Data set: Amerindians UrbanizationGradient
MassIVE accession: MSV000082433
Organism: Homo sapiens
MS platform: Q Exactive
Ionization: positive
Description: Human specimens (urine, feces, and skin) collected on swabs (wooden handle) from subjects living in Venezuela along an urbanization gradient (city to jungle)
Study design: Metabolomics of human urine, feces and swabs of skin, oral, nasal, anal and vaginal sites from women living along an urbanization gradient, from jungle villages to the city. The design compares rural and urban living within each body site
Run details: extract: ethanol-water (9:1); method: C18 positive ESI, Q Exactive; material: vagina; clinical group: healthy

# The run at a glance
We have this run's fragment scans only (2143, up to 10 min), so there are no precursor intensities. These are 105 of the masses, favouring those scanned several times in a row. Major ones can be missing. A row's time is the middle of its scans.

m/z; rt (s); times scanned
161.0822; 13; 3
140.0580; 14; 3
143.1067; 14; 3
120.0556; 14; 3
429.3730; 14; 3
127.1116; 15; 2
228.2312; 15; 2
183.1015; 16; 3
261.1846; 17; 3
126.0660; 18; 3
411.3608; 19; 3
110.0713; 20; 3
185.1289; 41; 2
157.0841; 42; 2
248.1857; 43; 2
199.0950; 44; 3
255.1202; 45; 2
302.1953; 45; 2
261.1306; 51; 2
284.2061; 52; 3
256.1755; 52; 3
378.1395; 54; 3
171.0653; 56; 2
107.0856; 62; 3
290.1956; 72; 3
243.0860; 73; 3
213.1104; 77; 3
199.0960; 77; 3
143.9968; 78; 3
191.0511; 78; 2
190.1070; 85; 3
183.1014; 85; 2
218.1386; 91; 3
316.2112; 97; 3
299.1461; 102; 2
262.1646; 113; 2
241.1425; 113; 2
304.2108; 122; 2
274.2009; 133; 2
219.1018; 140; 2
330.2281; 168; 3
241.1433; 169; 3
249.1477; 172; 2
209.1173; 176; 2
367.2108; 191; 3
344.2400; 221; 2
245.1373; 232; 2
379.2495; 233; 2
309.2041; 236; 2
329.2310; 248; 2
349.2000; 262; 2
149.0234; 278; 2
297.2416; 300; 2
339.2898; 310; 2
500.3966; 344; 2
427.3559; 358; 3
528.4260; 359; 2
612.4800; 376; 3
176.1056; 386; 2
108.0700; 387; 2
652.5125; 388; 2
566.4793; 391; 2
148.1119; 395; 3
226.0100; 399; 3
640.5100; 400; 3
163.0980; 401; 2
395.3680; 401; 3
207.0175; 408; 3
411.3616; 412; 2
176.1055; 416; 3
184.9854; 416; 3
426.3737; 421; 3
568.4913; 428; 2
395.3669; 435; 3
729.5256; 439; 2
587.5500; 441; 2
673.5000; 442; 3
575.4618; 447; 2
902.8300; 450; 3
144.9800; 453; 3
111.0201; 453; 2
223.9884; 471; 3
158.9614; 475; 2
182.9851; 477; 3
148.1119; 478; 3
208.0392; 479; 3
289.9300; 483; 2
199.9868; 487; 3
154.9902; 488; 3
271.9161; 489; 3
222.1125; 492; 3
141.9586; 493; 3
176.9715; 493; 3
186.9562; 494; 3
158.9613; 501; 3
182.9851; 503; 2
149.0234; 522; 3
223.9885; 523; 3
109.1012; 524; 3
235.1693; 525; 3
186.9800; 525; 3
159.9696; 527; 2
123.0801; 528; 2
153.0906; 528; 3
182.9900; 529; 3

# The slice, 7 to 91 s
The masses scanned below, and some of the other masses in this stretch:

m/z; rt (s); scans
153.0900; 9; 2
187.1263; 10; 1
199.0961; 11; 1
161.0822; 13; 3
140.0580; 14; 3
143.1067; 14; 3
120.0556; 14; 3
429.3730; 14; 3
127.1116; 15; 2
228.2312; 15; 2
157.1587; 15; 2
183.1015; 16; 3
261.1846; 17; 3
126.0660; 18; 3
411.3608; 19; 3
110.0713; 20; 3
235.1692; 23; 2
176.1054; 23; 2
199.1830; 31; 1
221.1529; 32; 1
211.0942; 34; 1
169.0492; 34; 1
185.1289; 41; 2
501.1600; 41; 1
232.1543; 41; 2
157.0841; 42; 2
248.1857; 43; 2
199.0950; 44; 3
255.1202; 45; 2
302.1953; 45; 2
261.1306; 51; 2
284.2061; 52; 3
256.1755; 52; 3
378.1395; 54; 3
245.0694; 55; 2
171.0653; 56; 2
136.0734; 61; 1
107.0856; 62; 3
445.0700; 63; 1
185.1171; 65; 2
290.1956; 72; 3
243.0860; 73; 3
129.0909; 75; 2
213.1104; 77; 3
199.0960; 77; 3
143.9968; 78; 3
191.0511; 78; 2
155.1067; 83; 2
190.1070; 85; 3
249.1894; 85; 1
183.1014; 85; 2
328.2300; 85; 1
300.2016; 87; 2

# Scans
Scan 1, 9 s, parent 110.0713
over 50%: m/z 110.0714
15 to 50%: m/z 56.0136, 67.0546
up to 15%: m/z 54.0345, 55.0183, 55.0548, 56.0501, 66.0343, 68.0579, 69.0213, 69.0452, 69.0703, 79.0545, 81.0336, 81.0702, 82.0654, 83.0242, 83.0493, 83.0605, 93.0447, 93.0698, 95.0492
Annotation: C5H8N3+; most likely C5H7N3 as [M+H]+. No structure assigned.

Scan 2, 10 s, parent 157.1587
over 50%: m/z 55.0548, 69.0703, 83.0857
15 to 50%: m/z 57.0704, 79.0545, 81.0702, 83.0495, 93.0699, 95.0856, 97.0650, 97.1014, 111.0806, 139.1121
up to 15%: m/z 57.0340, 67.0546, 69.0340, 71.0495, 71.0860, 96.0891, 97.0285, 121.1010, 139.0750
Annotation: C10H21O+; most likely C10H20O as [M+H]+. No structure assigned. Confidence 1.00.
Annotated peaks: 97.1014 C7H13+ loss of C3H8O; 95.0856 C7H11+; 83.0857 C6H11+ loss of C4H10O; 81.0702 C6H9+; 71.0495 C4H7O+ loss of C6H14; 69.0703 C5H9+ loss of C5H12O; 67.0546 C5H7+; 57.0704 C4H9+; 57.0340 C3H5O+; 55.0548 C4H7+

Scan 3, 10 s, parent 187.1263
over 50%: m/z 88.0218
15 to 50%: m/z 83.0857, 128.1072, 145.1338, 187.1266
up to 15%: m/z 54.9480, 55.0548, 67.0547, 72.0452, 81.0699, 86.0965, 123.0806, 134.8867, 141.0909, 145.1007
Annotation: Likely 3-cyclohexyl-1,1-dimethylthiourea, CN(C)C(=S)NC1CCCCC1 (C9H18N2S, [M+H]+). A better scan would help confirm this. Confidence 0.73.
Annotated peaks: 187.1266 C9H19N2S+ (precursor); 88.0218 C3H6NS+ loss of C6H13N; 86.0965 C5H12N+; 83.0857 C6H11+ (piece *C1CCCCC1); 81.0699 C6H9+; 67.0547 C5H7+; 55.0548 C4H7+
Possible structures for C9H18N2S [M+H]+ (probability): 3-cyclohexyl-1,1-dimethylthiourea, CN(C)C(=S)NC1CCCCC1 0.73; none of these 0.27

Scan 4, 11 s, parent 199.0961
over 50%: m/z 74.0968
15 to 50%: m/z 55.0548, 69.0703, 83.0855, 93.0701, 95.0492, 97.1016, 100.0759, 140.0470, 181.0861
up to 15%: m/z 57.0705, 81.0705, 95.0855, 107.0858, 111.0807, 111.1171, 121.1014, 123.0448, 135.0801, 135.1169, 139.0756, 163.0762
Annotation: C10H15O4+; most likely C10H14O4 as [M+H]+. No structure assigned. Confidence 0.92.
Annotated peaks: 181.0861 C10H13O3+ loss of H2O; 163.0762 C10H11O2+ loss of 2 H2O; 140.0470 C7H8O3+•; 139.0756 C8H11O2+ loss of C2H4O2; 135.0801 C9H11O+ loss of CH2O2 + H2O; 123.0448 C7H7O2+ loss of C3H8O2; 111.1171 C8H15+ loss of C2O4; 111.0807 C7H11O+ loss of C3H4O3; 107.0858 C8H11+ loss of C2H4O4; 97.1016 C7H13+; 95.0855 C7H11+; 95.0492 C6H7O+; 93.0701 C7H9+; 83.0855 C6H11+; 81.0705 C6H9+; 69.0703 C5H9+; 57.0705 C4H9+; 55.0548 C4H7+

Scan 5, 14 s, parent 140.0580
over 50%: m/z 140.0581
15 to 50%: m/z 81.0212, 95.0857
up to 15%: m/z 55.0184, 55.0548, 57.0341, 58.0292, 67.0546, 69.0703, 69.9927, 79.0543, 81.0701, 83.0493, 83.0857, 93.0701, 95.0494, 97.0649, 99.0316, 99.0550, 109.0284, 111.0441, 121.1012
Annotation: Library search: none. No confident formula. By mass alone: 99.0550 C4H7N2O+, 79.0543 C6H7+, 67.0546 C5H7+.

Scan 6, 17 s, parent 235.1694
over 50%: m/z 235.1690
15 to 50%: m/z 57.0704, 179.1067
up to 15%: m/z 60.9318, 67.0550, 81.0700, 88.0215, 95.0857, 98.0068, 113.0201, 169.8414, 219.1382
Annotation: Likely 3,5-Ditert-butyl-4-hydroxybenzaldehyde, CC(C)(C)c1cc(C=O)cc(C(C)(C)C)c1O or a close isomer (C15H22O2, [M+H]+). Confidence 0.79.
Annotated peaks: 235.1690 C15H23O2+ (precursor); 219.1382 C14H19O2+ loss of CH4; 179.1067 C11H15O2+ loss of C4H8; 95.0857 C7H11+; 81.0700 C6H9+; 67.0550 C5H7+; 57.0704 C4H9+
Possible structures for C15H22O2 [M+H]+ (probability): 3,5-Ditert-butyl-4-hydroxybenzaldehyde, CC(C)(C)c1cc(C=O)cc(C(C)(C)C)c1O 0.48; 3,5-Di-tert-butylsalicylaldehyde, CC(C)(C)c1cc(C=O)c(O)c(C(C)(C)C)c1 0.09; none of these 0.43

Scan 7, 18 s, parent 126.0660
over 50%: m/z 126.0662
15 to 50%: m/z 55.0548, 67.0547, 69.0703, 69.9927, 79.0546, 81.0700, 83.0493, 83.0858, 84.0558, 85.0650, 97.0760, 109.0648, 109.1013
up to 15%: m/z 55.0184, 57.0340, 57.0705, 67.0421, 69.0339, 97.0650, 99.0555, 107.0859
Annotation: The ion is C5H8N3O+. A better scan would help confirm this.

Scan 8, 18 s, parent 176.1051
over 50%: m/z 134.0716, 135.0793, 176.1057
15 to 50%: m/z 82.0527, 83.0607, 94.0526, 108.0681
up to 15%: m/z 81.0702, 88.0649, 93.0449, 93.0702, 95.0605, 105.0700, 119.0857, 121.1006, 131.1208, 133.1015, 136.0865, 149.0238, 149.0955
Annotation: Ion formula probably C9H15NNaO+. Another ion of the same compound would help confirm this.

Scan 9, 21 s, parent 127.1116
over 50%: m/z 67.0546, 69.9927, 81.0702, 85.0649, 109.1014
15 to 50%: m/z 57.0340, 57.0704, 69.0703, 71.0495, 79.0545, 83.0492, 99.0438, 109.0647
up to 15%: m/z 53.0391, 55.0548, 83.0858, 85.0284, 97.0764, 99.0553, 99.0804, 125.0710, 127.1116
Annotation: C8H15O+; most likely C8H14O as [M+H]+. No structure assigned. Confidence 0.85.
Annotated peaks: 127.1116 C8H15O+ (precursor); 109.1014 C8H13+ loss of H2O; 99.0804 C6H11O+ loss of C2H4; 85.0649 C5H9O+ loss of C3H6; 83.0858 C6H11+ loss of C2H4O; 83.0492 C5H7O+ loss of C3H8; 81.0702 C6H9+ loss of C2H6O; 79.0545 C6H7+; 71.0495 C4H7O+ loss of C4H8; 69.0703 C5H9+ loss of C3H6O; 67.0546 C5H7+ loss of C3H8O; 57.0704 C4H9+ loss of C4H6O; 57.0340 C3H5O+ loss of C5H10; 55.0548 C4H7+ loss of C4H8O; 53.0391 C4H5+ loss of C4H10O
Possible structures for C8H14O [M+H]+ (probability): Oct-1-en-3-one, C=CC(=O)CCCCC 0.10; none of these 0.90

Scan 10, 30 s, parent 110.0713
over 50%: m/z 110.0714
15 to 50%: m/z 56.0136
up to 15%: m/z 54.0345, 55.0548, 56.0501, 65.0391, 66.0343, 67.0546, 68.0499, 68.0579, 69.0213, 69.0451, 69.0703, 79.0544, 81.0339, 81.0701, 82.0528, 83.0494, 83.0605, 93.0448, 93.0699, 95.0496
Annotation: C5H8N3+; most likely C5H7N3 as [M+H]+. No structure assigned.

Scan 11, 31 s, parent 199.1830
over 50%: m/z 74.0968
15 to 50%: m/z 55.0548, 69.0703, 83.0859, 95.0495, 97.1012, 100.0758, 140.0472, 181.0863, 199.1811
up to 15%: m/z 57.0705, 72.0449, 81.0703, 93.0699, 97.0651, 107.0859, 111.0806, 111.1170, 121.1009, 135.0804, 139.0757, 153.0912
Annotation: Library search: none. No confident formula. By mass alone: 57.0705 C4H9+, 55.0548 C4H7+.

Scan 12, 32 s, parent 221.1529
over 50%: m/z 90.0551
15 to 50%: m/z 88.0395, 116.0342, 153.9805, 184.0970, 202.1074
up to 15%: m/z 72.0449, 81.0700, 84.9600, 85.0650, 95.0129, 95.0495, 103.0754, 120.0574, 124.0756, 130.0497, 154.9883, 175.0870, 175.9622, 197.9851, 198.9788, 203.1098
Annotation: Ion formula probably C14H21O2+. A better scan would help confirm this. Some main peaks are unassigned, so the spectrum may be mixed.

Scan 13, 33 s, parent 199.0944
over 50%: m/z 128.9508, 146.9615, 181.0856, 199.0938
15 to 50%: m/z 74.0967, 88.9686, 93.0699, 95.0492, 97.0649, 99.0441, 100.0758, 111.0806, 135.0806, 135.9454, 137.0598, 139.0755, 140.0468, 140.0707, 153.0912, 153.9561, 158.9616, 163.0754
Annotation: The ion is C8H16NaO4+. Another ion of the same compound would help confirm this. Some main peaks are unassigned, so the spectrum may be mixed.

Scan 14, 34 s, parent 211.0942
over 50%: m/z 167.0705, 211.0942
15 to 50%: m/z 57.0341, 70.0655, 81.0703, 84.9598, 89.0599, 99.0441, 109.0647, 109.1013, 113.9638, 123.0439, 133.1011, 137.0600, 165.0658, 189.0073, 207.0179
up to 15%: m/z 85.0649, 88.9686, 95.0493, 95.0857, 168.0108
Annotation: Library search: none. No confident formula. By mass alone: 109.1013 C8H13+, 95.0857 C7H11+, 89.0599 C4H9O2+, 81.0703 C6H9+, 70.0655 C4H8N+, 57.0341 C3H5O+. Often a marker: 89.0599 (polyethylene glycol unit), 70.0655 (proline immonium); isomers are possible.

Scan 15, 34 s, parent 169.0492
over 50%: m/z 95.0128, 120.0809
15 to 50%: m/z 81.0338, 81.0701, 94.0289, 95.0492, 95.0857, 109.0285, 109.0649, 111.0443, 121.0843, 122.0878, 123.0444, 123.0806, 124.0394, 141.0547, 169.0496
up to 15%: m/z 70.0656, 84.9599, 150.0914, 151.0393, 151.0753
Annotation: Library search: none. No confident formula. Mass differences fit CO to 141.0547, CH2O2 to 123.0444, C2H4O2 to 109.0285, C2H2O3 to 95.0492. By mass alone: 123.0444 C7H7O2+, 95.0128 C5H3O2+, 81.0701 C6H9+, 81.0338 C5H5O+.

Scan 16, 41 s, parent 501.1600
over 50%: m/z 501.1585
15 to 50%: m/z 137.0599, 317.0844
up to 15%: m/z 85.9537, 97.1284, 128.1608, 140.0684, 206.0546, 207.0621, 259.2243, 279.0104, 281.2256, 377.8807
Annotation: C20H30NaO13+; most likely C20H30O13 as [M+Na]+. No structure assigned. Confidence 0.94.
Annotated peaks: 501.1585 C20H30NaO13+ (precursor); 317.0844 C11H18NaO9+; 279.0104 C10H8NaO8+; 207.0621 C9H12NaO4+; 206.0546 C9H11NaO4+•; 137.0599 C8H9O2+

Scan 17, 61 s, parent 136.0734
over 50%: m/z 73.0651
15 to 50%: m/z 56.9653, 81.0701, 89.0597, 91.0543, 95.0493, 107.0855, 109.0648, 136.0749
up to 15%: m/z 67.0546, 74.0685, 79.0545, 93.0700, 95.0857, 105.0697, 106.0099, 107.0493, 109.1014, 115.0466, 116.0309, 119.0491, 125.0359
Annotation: The ion is C6H11NNaO+. Another ion of the same compound would help confirm this. Confidence 0.98.
Annotated peaks: 136.0749 C6H11NNaO+ (precursor); 95.0493 C6H7O+; 81.0701 C6H9+ loss of H2NNaO; 79.0545 C6H7+; 73.0651 C4H9O+ loss of C2H2NNa; 67.0546 C5H7+ loss of CH4NNaO

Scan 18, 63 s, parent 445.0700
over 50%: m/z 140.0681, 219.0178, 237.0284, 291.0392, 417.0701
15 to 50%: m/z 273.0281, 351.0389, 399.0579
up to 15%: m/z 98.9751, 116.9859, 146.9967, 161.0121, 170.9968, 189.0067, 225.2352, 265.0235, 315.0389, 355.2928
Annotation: Reads as metal adduct ion. Confidence 0.63.

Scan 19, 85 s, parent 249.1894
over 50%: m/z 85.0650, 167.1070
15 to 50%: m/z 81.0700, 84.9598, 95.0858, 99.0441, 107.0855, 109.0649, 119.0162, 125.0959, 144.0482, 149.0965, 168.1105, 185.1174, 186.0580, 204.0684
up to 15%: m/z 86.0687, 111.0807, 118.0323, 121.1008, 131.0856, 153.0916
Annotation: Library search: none. No confident formula.

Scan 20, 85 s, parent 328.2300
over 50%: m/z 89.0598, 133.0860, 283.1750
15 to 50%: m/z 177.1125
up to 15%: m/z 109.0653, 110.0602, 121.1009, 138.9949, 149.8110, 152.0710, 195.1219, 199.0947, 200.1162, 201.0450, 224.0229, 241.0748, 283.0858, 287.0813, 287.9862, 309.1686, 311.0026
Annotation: Ion formula probably C14H34NO7+. Confidence 0.66.
Annotated peaks: 283.1750 C12H27O7+ loss of C2H7N; 195.1219 C8H19O5+; 177.1125 C8H17O4+; 152.0710 C8H10NO2+; 89.0598 C4H9O2+
Possible structures for C14H30O7 [M+NH4]+ (probability): CCOCCOCCOCCOCCOCCOCCO 0.19; CCC(O)COCCOCCOCCOCCOCCO 0.08; none of these 0.73

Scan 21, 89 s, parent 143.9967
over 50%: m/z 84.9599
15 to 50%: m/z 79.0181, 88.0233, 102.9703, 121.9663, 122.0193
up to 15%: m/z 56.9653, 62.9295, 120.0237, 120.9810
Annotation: Reads as inorganic or metal-containing ion. Confidence 0.80.

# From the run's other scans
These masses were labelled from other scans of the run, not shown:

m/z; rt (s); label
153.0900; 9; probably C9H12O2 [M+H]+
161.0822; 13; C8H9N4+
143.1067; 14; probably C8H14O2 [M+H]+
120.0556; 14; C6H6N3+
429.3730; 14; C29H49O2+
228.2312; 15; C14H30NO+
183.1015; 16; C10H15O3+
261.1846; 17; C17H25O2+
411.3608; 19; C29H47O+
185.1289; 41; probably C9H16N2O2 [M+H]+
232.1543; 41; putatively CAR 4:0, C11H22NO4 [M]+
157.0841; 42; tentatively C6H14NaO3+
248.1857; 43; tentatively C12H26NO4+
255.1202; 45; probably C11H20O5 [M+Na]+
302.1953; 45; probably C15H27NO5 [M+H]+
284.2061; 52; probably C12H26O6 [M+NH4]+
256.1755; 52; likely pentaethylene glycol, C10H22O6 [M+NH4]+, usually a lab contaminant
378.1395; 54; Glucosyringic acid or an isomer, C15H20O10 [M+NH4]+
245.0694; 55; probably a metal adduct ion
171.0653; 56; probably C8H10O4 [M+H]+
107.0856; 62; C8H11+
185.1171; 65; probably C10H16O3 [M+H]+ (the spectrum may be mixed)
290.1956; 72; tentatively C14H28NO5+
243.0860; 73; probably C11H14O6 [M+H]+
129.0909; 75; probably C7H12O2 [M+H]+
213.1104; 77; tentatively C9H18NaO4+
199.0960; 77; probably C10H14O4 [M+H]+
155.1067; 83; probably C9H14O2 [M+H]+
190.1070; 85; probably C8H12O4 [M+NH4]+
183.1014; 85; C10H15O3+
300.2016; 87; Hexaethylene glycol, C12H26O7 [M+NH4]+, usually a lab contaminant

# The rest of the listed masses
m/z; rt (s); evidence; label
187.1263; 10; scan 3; likely 3-cyclohexyl-1,1-dimethylthiourea, C9H18N2S [M+H]+
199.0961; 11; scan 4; probably C10H14O4 [M+H]+
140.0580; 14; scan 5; unlabelled
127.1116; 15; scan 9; probably C8H14O [M+H]+
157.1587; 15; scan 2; probably C10H20O [M+H]+
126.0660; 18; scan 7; probably C5H8N3O+
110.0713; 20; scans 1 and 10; probably C5H7N3 [M+H]+
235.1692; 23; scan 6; likely 3,5-Ditert-butyl-4-hydroxybenzaldehyde or an isomer, C15H22O2 [M+H]+, usually a lab contaminant
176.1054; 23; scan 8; tentatively C9H15NNaO+
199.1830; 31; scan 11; unlabelled
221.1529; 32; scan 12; tentatively C14H21O2+ (the spectrum may be mixed)
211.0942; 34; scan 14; unlabelled
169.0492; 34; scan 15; unlabelled
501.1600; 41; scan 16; probably C20H30O13 [M+Na]+
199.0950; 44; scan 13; probably C8H16NaO4+ (the spectrum may be mixed)
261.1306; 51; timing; probably [M+Na]+ of the molecule that gives 256.1755 (likely pentaethylene glycol), usually a lab contaminant
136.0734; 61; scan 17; probably C6H11NNaO+
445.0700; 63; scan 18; probably a metal adduct ion
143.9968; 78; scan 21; probably an inorganic or metal-containing ion
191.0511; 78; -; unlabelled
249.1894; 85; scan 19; unlabelled
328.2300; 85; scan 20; tentatively C14H34NO7+

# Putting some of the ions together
- At 52 s, 2 masses probably come from one molecule, likely pentaethylene glycol (C10H22O6), usually a lab contaminant: 256.1755 [M+NH4]+ and 261.1306 [M+Na]+.